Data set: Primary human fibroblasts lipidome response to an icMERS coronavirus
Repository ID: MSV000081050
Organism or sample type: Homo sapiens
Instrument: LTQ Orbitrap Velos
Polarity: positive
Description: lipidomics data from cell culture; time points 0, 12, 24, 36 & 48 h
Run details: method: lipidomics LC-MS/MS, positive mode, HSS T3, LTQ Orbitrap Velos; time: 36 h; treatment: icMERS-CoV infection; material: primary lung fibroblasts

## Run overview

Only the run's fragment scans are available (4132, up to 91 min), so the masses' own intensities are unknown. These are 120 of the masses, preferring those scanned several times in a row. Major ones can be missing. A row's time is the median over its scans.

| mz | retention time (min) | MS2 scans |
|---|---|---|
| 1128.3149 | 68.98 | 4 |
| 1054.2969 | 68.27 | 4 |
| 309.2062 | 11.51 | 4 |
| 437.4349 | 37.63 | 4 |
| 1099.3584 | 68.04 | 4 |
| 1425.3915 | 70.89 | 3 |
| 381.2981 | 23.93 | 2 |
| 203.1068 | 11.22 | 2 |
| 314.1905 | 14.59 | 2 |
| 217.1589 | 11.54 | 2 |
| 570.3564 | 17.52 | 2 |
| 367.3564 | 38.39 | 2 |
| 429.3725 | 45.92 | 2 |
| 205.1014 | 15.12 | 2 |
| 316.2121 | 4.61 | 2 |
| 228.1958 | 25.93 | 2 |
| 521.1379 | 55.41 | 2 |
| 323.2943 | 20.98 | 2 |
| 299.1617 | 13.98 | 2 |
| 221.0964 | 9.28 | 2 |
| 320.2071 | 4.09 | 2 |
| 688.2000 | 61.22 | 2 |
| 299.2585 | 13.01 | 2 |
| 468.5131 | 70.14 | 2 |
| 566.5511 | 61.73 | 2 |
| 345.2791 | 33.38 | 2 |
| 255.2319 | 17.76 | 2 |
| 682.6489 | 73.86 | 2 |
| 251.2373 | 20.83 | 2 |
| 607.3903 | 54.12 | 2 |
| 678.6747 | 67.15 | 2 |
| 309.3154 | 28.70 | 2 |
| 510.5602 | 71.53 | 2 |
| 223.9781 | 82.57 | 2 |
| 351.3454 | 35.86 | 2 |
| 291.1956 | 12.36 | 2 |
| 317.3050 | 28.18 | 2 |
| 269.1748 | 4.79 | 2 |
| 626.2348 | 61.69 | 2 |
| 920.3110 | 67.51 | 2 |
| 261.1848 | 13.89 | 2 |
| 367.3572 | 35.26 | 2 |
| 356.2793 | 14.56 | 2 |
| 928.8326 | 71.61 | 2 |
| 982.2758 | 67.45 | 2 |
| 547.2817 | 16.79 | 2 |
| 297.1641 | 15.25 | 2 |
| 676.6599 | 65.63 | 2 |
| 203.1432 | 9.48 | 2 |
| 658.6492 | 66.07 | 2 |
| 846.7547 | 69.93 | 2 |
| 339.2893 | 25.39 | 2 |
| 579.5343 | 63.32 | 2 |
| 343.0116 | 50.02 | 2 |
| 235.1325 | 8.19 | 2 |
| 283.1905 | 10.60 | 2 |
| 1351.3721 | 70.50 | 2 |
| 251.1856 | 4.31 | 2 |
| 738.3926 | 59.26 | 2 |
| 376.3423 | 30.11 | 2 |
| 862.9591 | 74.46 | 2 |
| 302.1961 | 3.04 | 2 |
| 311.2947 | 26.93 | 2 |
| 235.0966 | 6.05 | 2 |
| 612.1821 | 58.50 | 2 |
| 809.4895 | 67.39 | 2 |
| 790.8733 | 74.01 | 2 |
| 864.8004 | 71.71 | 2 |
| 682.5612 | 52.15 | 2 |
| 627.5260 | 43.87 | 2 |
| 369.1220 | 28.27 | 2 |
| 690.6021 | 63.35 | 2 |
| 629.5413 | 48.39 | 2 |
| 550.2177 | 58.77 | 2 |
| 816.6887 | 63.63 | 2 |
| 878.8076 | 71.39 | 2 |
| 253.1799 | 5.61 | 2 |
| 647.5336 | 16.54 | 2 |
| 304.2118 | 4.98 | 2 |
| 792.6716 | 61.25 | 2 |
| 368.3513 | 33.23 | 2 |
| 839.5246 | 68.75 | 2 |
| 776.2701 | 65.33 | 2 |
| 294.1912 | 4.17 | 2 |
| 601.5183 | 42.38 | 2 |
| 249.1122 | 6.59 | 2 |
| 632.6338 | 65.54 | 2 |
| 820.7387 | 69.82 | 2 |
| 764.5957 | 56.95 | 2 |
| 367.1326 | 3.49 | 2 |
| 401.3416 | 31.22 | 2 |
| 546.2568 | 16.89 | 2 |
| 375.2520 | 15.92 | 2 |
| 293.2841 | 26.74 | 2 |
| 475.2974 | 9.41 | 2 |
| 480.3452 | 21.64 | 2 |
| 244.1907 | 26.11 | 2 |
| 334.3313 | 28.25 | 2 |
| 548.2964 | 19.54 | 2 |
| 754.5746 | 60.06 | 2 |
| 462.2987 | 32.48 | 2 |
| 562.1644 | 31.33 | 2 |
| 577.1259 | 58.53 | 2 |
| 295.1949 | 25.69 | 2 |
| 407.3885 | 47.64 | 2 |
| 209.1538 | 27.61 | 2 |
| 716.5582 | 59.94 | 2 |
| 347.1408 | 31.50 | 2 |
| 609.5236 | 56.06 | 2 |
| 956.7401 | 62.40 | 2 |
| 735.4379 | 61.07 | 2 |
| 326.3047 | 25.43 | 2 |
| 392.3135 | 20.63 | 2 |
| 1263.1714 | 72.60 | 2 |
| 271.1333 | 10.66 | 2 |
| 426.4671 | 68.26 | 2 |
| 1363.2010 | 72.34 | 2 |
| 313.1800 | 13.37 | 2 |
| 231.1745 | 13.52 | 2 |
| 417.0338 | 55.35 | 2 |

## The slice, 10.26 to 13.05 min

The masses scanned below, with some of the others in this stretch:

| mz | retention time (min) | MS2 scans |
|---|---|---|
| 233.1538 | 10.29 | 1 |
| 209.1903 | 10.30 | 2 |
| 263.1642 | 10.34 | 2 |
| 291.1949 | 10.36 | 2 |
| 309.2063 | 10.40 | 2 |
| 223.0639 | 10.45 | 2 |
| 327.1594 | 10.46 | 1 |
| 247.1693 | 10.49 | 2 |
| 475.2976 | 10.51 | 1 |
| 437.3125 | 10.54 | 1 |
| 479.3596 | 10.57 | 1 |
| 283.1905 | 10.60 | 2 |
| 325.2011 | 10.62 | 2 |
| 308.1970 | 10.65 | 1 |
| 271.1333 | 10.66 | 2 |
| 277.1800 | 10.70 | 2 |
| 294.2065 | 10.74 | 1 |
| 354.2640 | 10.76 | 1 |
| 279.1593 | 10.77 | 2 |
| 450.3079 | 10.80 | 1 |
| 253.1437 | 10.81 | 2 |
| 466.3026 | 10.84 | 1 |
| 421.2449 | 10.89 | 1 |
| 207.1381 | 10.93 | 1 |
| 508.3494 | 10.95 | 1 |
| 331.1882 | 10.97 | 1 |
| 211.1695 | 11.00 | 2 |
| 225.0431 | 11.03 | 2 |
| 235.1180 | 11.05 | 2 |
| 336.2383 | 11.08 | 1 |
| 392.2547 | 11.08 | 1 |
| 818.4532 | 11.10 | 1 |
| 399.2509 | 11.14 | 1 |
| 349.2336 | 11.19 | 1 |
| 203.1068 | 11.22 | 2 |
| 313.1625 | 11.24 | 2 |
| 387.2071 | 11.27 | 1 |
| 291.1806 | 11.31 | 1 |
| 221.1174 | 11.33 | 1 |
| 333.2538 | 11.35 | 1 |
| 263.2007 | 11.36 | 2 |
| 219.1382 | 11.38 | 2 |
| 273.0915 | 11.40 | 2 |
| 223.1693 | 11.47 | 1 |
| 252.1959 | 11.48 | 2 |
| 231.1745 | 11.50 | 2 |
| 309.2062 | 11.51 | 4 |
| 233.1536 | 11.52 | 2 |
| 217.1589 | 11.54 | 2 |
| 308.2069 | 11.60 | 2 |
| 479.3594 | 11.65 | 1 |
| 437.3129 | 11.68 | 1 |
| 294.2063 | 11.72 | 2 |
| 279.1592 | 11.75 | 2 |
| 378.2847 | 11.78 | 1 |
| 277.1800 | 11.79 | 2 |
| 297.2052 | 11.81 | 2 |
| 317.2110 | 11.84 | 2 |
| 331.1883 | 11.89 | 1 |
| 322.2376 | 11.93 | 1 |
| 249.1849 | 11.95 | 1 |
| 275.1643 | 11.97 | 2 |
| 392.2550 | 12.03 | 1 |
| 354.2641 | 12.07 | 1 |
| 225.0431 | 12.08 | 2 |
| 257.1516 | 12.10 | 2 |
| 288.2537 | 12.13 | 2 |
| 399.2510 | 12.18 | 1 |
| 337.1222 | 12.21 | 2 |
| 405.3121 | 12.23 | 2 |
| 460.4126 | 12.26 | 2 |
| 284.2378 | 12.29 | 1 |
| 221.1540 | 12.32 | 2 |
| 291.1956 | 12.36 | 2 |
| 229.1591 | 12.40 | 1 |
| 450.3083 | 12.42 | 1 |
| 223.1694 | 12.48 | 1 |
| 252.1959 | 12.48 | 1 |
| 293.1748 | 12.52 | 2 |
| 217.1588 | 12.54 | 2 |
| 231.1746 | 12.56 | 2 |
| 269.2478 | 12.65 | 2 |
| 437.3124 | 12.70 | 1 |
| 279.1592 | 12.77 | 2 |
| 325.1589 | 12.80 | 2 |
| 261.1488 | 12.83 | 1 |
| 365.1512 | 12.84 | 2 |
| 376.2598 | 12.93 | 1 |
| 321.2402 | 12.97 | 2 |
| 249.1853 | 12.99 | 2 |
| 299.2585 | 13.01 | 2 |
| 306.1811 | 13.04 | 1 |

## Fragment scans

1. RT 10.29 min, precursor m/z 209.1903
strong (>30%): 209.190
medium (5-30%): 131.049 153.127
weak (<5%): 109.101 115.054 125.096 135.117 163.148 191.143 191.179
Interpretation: Likely formula C14H24O ([M+H]+, ion C14H25O+). Confidence 0.91.
Peak formulas, by exact mass:
209.190 = C14H25O+ precursor
191.179 = C14H23+ (loss of H2O)
163.148 = C12H19+ (loss of C2H6O)
153.127 = C10H17O+ (loss of C4H8)
135.117 = C10H15+ (loss of C4H10O)
125.096 = C8H13O+ (loss of C6H12)
109.101 = C8H13+

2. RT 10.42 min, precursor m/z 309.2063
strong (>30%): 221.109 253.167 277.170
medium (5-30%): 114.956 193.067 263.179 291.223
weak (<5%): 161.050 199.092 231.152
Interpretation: Composition C18H29O4+; not identified further. This scan alone may not settle the call. Much of the strong signal is not assigned to this ion.

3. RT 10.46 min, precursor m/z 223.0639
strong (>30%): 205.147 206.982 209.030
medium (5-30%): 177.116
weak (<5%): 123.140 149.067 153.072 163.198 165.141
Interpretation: Reads as siloxane background ion. This scan alone may not settle the call. Confidence 0.93.

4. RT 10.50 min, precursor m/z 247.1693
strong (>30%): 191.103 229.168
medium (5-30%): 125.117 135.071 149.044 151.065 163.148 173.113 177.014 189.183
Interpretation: Composition C16H23O2+; not identified further. This scan alone may not settle the call. Much of the strong signal is not assigned to this ion.

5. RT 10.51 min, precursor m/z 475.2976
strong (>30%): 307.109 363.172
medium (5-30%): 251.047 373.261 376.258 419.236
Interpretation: Ion formula probably C28H44O4P+. The call may need more than this one scan. Confidence 0.70.
Candidates for C28H43O4P [M+H]+, with the chance of each:
bis(2,4-ditert-butylphenyl) hydrogen phosphate, CC(C)(C)c1ccc(OP(=O)(O)Oc2ccc(C(C)(C)C)cc2C(C)(C)C)c(C(C)(C)C)c1: 22%
bis(3,5-ditert-butyl-4-hydroxyphenyl)phosphinic acid, CC(C)(C)c1cc(P(=O)(O)c2cc(C(C)(C)C)c(O)c(C(C)(C)C)c2)cc(C(C)(C)C)c1O: 4%
CC(C)(C)c1cc(-c2cc(C(C)(C)C)cc(C(C)(C)C)c2OP(O)O)c(O)c(C(C)(C)C)c1: 3%
bis(3,5-ditert-butylphenyl) hydrogen phosphate, CC(C)(C)c1cc(OP(=O)(O)Oc2cc(C(C)(C)C)cc(C(C)(C)C)c2)cc(C(C)(C)C)c1: 3%
not listed: 68%
Peak formulas, by exact mass:
419.236 = C24H36O4P+ (loss of C4H8)
363.172 = C20H28O4P+
307.109 = C16H20O4P+
251.047 = C12H12O4P+

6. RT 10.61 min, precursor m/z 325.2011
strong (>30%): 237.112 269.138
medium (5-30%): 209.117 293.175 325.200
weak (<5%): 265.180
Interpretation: Likely formula C18H28O5 ([M+H]+, ion C18H29O5+). Confidence 0.80.
Peak formulas, by exact mass:
325.200 = C18H29O5+ precursor
293.175 = C17H25O4+ (loss of CH4O)
269.138 = C14H21O5+ (loss of C4H8)
237.112 = C13H17O4+ (loss of C5H12O)
209.117 = C12H17O3+

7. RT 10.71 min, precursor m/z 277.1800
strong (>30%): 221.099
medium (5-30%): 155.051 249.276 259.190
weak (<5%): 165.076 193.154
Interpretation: Ion formula probably C17H25O3+. Another ion of the same compound would help confirm this. Much of the strong signal is not assigned to this ion.

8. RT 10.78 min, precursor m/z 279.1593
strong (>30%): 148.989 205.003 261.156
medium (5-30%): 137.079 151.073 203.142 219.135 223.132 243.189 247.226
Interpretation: Composition C16H23O4+; not identified further. This scan alone may not settle the call. Much of the strong signal is not assigned to this ion.

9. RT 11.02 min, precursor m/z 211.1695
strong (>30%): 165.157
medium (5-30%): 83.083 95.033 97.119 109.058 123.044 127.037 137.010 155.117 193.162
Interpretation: Composition C13H23O2+; not identified further. This scan alone may not settle the call. Much of the strong signal is not assigned to this ion.

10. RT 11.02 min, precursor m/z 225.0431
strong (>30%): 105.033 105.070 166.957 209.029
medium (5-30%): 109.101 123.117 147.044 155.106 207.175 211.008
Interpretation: Low-mass fragments fit 105.070 C8H9+. Formula: undetermined. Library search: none.

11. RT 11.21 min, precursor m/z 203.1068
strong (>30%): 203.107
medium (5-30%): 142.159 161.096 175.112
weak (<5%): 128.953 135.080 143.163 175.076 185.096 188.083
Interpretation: Ion formula probably C13H15O2+. Confidence 0.86.
Peak formulas, by exact mass:
203.107 = C13H15O2+ precursor
185.096 = C13H13O+ (loss of H2O)
175.112 = C12H15O+ (loss of CO)
175.076 = C11H11O2+ (loss of C2H4)
161.096 = C11H13O+ (loss of C2H2O)
135.080 = C9H11O+ (loss of C4H4O)

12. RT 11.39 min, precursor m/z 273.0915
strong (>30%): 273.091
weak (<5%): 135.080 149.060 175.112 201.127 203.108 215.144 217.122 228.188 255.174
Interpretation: Low-mass fragments fit 135.080 C9H11O+. Formula: undetermined. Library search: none.

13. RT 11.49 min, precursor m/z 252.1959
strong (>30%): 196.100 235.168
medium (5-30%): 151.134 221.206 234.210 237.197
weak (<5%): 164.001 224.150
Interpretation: Ion formula probably C15H26NO2+.

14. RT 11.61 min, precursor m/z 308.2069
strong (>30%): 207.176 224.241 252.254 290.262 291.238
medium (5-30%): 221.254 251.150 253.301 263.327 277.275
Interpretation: Ion formula probably C14H30NO6+. Another ion of the same compound would help confirm this. Much of the strong signal is not assigned to this ion.

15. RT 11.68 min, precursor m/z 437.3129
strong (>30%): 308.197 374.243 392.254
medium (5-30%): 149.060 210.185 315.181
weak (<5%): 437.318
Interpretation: Ion formula probably C23H41N4O4+. Confidence 0.54.
Peak formulas, by exact mass:
392.254 = C21H34N3O4+ (loss of C2H7N)
374.243 = C21H32N3O3+
308.197 = C16H26N3O3+
210.185 = C13H24NO+
149.060 = C9H9O2+

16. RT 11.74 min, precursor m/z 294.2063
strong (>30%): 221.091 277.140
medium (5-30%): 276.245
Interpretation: Ion formula probably C17H28NO3+. This scan alone may not settle the call. Much of the strong signal is not assigned to this ion.

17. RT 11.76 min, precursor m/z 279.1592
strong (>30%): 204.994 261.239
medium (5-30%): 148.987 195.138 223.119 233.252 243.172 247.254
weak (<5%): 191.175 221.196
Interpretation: Composition C16H23O4+; not identified further. This scan alone may not settle the call. Much of the strong signal is not assigned to this ion.

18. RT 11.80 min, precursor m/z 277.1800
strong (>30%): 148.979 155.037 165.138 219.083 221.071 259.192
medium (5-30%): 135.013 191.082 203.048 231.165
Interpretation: Composition C17H25O3+; not identified further. This scan alone may not settle the call. Much of the strong signal is not assigned to this ion.

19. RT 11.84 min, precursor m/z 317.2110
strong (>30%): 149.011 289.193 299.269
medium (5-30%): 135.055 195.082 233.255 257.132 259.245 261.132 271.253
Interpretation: Composition C20H29O3+; not identified further. This scan alone may not settle the call. Much of the strong signal is not assigned to this ion.

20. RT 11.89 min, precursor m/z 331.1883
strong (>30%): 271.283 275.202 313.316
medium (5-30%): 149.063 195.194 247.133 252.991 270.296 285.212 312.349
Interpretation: Composition C18H28NaO4+; not identified further. Another ion of the same compound would help confirm this. Much of the strong signal is not assigned to this ion.

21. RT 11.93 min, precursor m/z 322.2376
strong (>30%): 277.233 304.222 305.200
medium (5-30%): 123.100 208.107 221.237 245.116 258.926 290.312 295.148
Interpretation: Ion formula probably C19H32NO3+. Much of the strong signal is not assigned to this ion.

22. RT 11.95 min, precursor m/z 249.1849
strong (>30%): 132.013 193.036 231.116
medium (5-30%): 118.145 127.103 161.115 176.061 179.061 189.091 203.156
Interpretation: Composition C16H25O2+; not identified further. This scan alone may not settle the call. Much of the strong signal is not assigned to this ion.

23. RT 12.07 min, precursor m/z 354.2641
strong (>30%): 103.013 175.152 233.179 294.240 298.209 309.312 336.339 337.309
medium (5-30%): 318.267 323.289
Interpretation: Ion formula probably C20H36NO4+. This scan alone may not settle the call. Much of the strong signal is not assigned to this ion.

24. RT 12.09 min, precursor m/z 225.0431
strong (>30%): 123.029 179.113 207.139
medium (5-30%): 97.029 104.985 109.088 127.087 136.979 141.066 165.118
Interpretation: Formula: undetermined. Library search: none.

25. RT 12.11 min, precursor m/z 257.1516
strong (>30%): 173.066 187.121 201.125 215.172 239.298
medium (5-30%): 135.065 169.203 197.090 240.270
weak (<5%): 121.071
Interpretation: Composition C15H22NaO2+; not identified further. Another ion of the same compound would help confirm this. Much of the strong signal is not assigned to this ion.

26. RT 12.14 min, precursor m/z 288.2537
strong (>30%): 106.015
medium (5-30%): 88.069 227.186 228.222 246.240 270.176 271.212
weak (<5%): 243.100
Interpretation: Ion formula probably C16H34NO3+. This scan alone may not settle the call. Much of the strong signal is not assigned to this ion.

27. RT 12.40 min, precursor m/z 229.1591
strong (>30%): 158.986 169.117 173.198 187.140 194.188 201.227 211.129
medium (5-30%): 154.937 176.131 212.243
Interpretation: Ion formula probably C16H21O+. This scan alone may not settle the call. Much of the strong signal is not assigned to this ion.

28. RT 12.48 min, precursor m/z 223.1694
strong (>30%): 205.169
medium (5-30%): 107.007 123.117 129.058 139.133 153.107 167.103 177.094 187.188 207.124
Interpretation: Ion formula probably C14H23O2+. This scan alone may not settle the call. Much of the strong signal is not assigned to this ion.

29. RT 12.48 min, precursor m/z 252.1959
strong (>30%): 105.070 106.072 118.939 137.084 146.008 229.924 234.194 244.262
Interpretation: Ion formula probably C15H26NO2+.

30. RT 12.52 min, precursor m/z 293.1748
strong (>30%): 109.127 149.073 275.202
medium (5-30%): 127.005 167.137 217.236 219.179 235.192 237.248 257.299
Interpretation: Composition C17H25O4+; not identified further. This scan alone may not settle the call. Much of the strong signal is not assigned to this ion.

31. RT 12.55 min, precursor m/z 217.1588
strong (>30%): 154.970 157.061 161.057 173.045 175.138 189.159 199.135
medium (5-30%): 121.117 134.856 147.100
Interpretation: Composition C15H21O+; not identified further. This scan alone may not settle the call. Much of the strong signal is not assigned to this ion.

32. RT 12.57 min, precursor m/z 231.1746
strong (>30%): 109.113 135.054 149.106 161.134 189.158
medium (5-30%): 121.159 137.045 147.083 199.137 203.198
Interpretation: Composition C16H23O+; not identified further. This scan alone may not settle the call. Much of the strong signal is not assigned to this ion.

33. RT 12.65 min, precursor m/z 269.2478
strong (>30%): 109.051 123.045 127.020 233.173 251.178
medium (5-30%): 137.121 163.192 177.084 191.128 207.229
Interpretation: Composition C17H33O2+; not identified further. This scan alone may not settle the call. Much of the strong signal is not assigned to this ion.

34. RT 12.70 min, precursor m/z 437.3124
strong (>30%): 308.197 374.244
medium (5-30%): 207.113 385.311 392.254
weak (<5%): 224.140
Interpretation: Ion formula probably C23H41N4O4+. Confidence 0.54.
Peak formulas, by exact mass:
392.254 = C21H34N3O4+ (loss of C2H7N)
374.244 = C21H32N3O3+
308.197 = C16H26N3O3+
207.113 = C11H15N2O2+

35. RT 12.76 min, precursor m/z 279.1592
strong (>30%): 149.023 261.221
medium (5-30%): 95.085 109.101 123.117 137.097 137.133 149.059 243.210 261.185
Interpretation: Likely formula C16H22O4 ([M+H]+, ion C16H23O4+). Confidence 1.00. Class: Benzene and substituted derivatives.
Candidates for C16H22O4 [M+H]+, with the chance of each:
Dibutyl phthalate, CCCCOC(=O)c1ccccc1C(=O)OCCCC: 17%
MEHP, CCCCC(CC)COC(=O)c1ccccc1C(=O)O: 8%
Diisobutyl phthalate, CC(C)COC(=O)c1ccccc1C(=O)OCC(C)C: 8%
Octyl hydrogen phthalate, CCCCCCCCOC(=O)c1ccccc1C(=O)O: 7%
not listed: 60%
Peak formulas, by exact mass:
149.059 = C9H9O2+
149.023 = C8H5O3+
137.133 = C10H17+
137.097 = C9H13O+
123.117 = C9H15+
109.101 = C8H13+
95.085 = C7H11+

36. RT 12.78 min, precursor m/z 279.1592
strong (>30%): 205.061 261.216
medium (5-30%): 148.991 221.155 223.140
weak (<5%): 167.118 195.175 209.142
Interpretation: Composition C16H23O4+; not identified further. This scan alone may not settle the call. Much of the strong signal is not assigned to this ion.

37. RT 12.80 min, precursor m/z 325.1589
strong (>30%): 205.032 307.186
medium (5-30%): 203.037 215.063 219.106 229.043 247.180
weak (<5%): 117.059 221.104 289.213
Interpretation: Composition C24H21O+; not identified further. This scan alone may not settle the call. Much of the strong signal is not assigned to this ion.

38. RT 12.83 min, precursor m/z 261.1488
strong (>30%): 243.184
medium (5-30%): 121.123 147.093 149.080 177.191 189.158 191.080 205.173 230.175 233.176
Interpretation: Composition C16H21O3+; not identified further. This scan alone may not settle the call. Much of the strong signal is not assigned to this ion.

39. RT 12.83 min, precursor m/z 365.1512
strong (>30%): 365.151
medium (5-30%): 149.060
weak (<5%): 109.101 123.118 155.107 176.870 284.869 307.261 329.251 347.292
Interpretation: Low-mass fragments fit 155.107 C9H15O2+, 109.101 C8H13+. Formula: undetermined. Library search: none.

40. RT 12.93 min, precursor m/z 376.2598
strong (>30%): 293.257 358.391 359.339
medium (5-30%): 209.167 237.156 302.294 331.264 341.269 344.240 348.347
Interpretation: Composition C21H34N3O3+; not identified further. This scan alone may not settle the call.

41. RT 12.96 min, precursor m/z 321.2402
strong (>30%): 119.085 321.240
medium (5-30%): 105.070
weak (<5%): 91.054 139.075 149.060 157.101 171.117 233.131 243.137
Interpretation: Ion formula probably C18H34NaO3+. Confidence 0.51.
Peak formulas, by exact mass:
321.240 = C18H34NaO3+ precursor
139.075 = C8H11O2+
119.085 = C9H11+
105.070 = C8H9+
91.054 = C7H7+

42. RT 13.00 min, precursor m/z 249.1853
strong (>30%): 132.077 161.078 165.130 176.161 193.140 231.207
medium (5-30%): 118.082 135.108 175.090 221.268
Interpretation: Composition C16H25O2+; not identified further. This scan alone may not settle the call. Much of the strong signal is not assigned to this ion.

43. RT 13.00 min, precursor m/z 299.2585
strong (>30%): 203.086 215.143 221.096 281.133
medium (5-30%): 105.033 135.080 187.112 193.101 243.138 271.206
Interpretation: Ion formula probably C18H35O3+. Another ion of the same compound would help confirm this. Much of the strong signal is not assigned to this ion.

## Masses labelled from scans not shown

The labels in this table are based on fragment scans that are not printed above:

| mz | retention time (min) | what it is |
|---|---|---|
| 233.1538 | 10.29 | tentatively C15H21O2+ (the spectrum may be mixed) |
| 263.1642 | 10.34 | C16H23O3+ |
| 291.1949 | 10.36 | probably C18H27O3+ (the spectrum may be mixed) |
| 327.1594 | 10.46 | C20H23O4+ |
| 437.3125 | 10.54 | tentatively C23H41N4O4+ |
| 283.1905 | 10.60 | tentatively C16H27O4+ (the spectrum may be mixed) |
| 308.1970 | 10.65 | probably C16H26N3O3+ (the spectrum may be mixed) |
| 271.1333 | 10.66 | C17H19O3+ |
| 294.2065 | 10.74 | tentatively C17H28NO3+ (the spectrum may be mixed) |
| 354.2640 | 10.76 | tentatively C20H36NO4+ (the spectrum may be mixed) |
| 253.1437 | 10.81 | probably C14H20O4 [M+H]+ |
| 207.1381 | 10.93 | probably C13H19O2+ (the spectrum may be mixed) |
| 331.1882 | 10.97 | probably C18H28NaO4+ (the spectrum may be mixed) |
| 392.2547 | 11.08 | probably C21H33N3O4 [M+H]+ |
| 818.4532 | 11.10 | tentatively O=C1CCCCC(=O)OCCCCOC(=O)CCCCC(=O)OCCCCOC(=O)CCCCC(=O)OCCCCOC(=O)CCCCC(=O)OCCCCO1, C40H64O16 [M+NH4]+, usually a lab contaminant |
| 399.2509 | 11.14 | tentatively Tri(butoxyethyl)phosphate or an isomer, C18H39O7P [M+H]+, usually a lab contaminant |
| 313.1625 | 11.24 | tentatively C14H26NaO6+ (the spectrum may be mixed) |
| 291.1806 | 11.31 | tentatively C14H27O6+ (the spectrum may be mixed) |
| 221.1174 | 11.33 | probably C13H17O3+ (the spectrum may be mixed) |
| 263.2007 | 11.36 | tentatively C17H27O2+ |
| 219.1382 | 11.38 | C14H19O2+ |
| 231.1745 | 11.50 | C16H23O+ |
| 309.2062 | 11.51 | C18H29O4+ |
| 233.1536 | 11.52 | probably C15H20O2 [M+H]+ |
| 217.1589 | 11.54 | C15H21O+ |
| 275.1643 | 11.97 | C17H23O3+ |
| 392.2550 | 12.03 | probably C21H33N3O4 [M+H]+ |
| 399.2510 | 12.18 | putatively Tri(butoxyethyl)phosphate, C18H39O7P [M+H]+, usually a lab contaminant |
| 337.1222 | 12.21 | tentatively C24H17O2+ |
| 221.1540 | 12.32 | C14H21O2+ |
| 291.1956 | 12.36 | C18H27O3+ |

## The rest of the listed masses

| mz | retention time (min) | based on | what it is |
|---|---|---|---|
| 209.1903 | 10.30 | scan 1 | probably C14H24O [M+H]+ |
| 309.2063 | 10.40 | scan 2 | probably C18H29O4+ (the spectrum may be mixed) |
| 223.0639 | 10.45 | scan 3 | probably a siloxane background ion |
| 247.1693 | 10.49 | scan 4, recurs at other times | probably C16H23O2+ (the spectrum may be mixed) (perhaps background, or a peak's tail) |
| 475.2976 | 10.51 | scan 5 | tentatively C28H44O4P+ |
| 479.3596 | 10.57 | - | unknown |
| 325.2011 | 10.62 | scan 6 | probably C18H28O5 [M+H]+ |
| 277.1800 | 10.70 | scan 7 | tentatively C17H25O3+ (the spectrum may be mixed) |
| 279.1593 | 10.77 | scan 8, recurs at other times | probably C16H23O4+ (the spectrum may be mixed) (perhaps background, or a peak's tail) |
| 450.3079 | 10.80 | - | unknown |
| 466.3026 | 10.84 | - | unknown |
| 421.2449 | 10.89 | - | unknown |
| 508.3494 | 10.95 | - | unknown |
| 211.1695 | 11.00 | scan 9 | probably C13H23O2+ (the spectrum may be mixed) |
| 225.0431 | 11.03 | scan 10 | unknown |
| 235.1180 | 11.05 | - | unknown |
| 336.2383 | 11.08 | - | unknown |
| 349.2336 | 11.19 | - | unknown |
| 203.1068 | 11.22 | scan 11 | tentatively C13H15O2+ |
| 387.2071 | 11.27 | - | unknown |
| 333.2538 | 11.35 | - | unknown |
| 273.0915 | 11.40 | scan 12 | unknown |
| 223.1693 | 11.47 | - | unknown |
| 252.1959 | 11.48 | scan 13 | tentatively C15H26NO2+ |
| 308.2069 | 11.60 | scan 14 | tentatively C14H30NO6+ (the spectrum may be mixed) |
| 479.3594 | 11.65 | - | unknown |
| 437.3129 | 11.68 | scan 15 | tentatively C23H41N4O4+ |
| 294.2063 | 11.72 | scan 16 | tentatively C17H28NO3+ (the spectrum may be mixed) |
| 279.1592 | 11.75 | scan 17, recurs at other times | probably C16H23O4+ (the spectrum may be mixed) (perhaps background, or a peak's tail) |
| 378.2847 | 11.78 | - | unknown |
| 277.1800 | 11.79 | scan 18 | probably C17H25O3+ (the spectrum may be mixed) |
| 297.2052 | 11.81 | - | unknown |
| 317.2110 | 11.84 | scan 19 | probably C20H29O3+ (the spectrum may be mixed) |
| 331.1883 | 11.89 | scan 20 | probably C18H28NaO4+ (the spectrum may be mixed) |
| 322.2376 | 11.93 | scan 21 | tentatively C19H32NO3+ (the spectrum may be mixed) |
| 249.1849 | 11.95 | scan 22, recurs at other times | probably C16H25O2+ (the spectrum may be mixed) (perhaps background, or a peak's tail) |
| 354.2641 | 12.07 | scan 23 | tentatively C20H36NO4+ (the spectrum may be mixed) |
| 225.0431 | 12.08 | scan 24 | unknown |
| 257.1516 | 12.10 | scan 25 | probably C15H22NaO2+ (the spectrum may be mixed) |
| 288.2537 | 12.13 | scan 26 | tentatively C16H34NO3+ (the spectrum may be mixed) |
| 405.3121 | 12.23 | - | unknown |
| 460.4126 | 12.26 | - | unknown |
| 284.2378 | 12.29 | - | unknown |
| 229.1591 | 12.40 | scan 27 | tentatively C16H21O+ (the spectrum may be mixed) |
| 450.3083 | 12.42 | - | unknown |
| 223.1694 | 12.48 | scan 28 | tentatively C14H23O2+ (the spectrum may be mixed) |
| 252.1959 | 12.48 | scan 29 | tentatively C15H26NO2+ |
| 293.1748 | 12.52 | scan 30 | probably C17H25O4+ (the spectrum may be mixed) |
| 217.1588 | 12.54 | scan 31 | probably C15H21O+ (the spectrum may be mixed) |
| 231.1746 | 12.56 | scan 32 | probably C16H23O+ (the spectrum may be mixed) |
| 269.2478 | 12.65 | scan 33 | probably C17H33O2+ (the spectrum may be mixed) |
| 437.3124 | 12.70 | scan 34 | tentatively C23H41N4O4+ |
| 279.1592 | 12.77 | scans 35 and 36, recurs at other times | probably C16H22O4 [M+H]+ (perhaps background, or a peak's tail) |
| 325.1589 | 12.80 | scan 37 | probably C24H21O+ (the spectrum may be mixed) |
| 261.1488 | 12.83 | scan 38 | probably C16H21O3+ (the spectrum may be mixed) |
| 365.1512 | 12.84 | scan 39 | unknown |
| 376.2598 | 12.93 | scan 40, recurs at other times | probably C21H34N3O3+ (perhaps background, or a peak's tail) |
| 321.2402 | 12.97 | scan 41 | tentatively C18H34NaO3+ |
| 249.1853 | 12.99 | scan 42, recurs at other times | probably C16H25O2+ (the spectrum may be mixed) (perhaps background, or a peak's tail) |
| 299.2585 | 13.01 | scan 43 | tentatively C18H35O3+ (the spectrum may be mixed) |
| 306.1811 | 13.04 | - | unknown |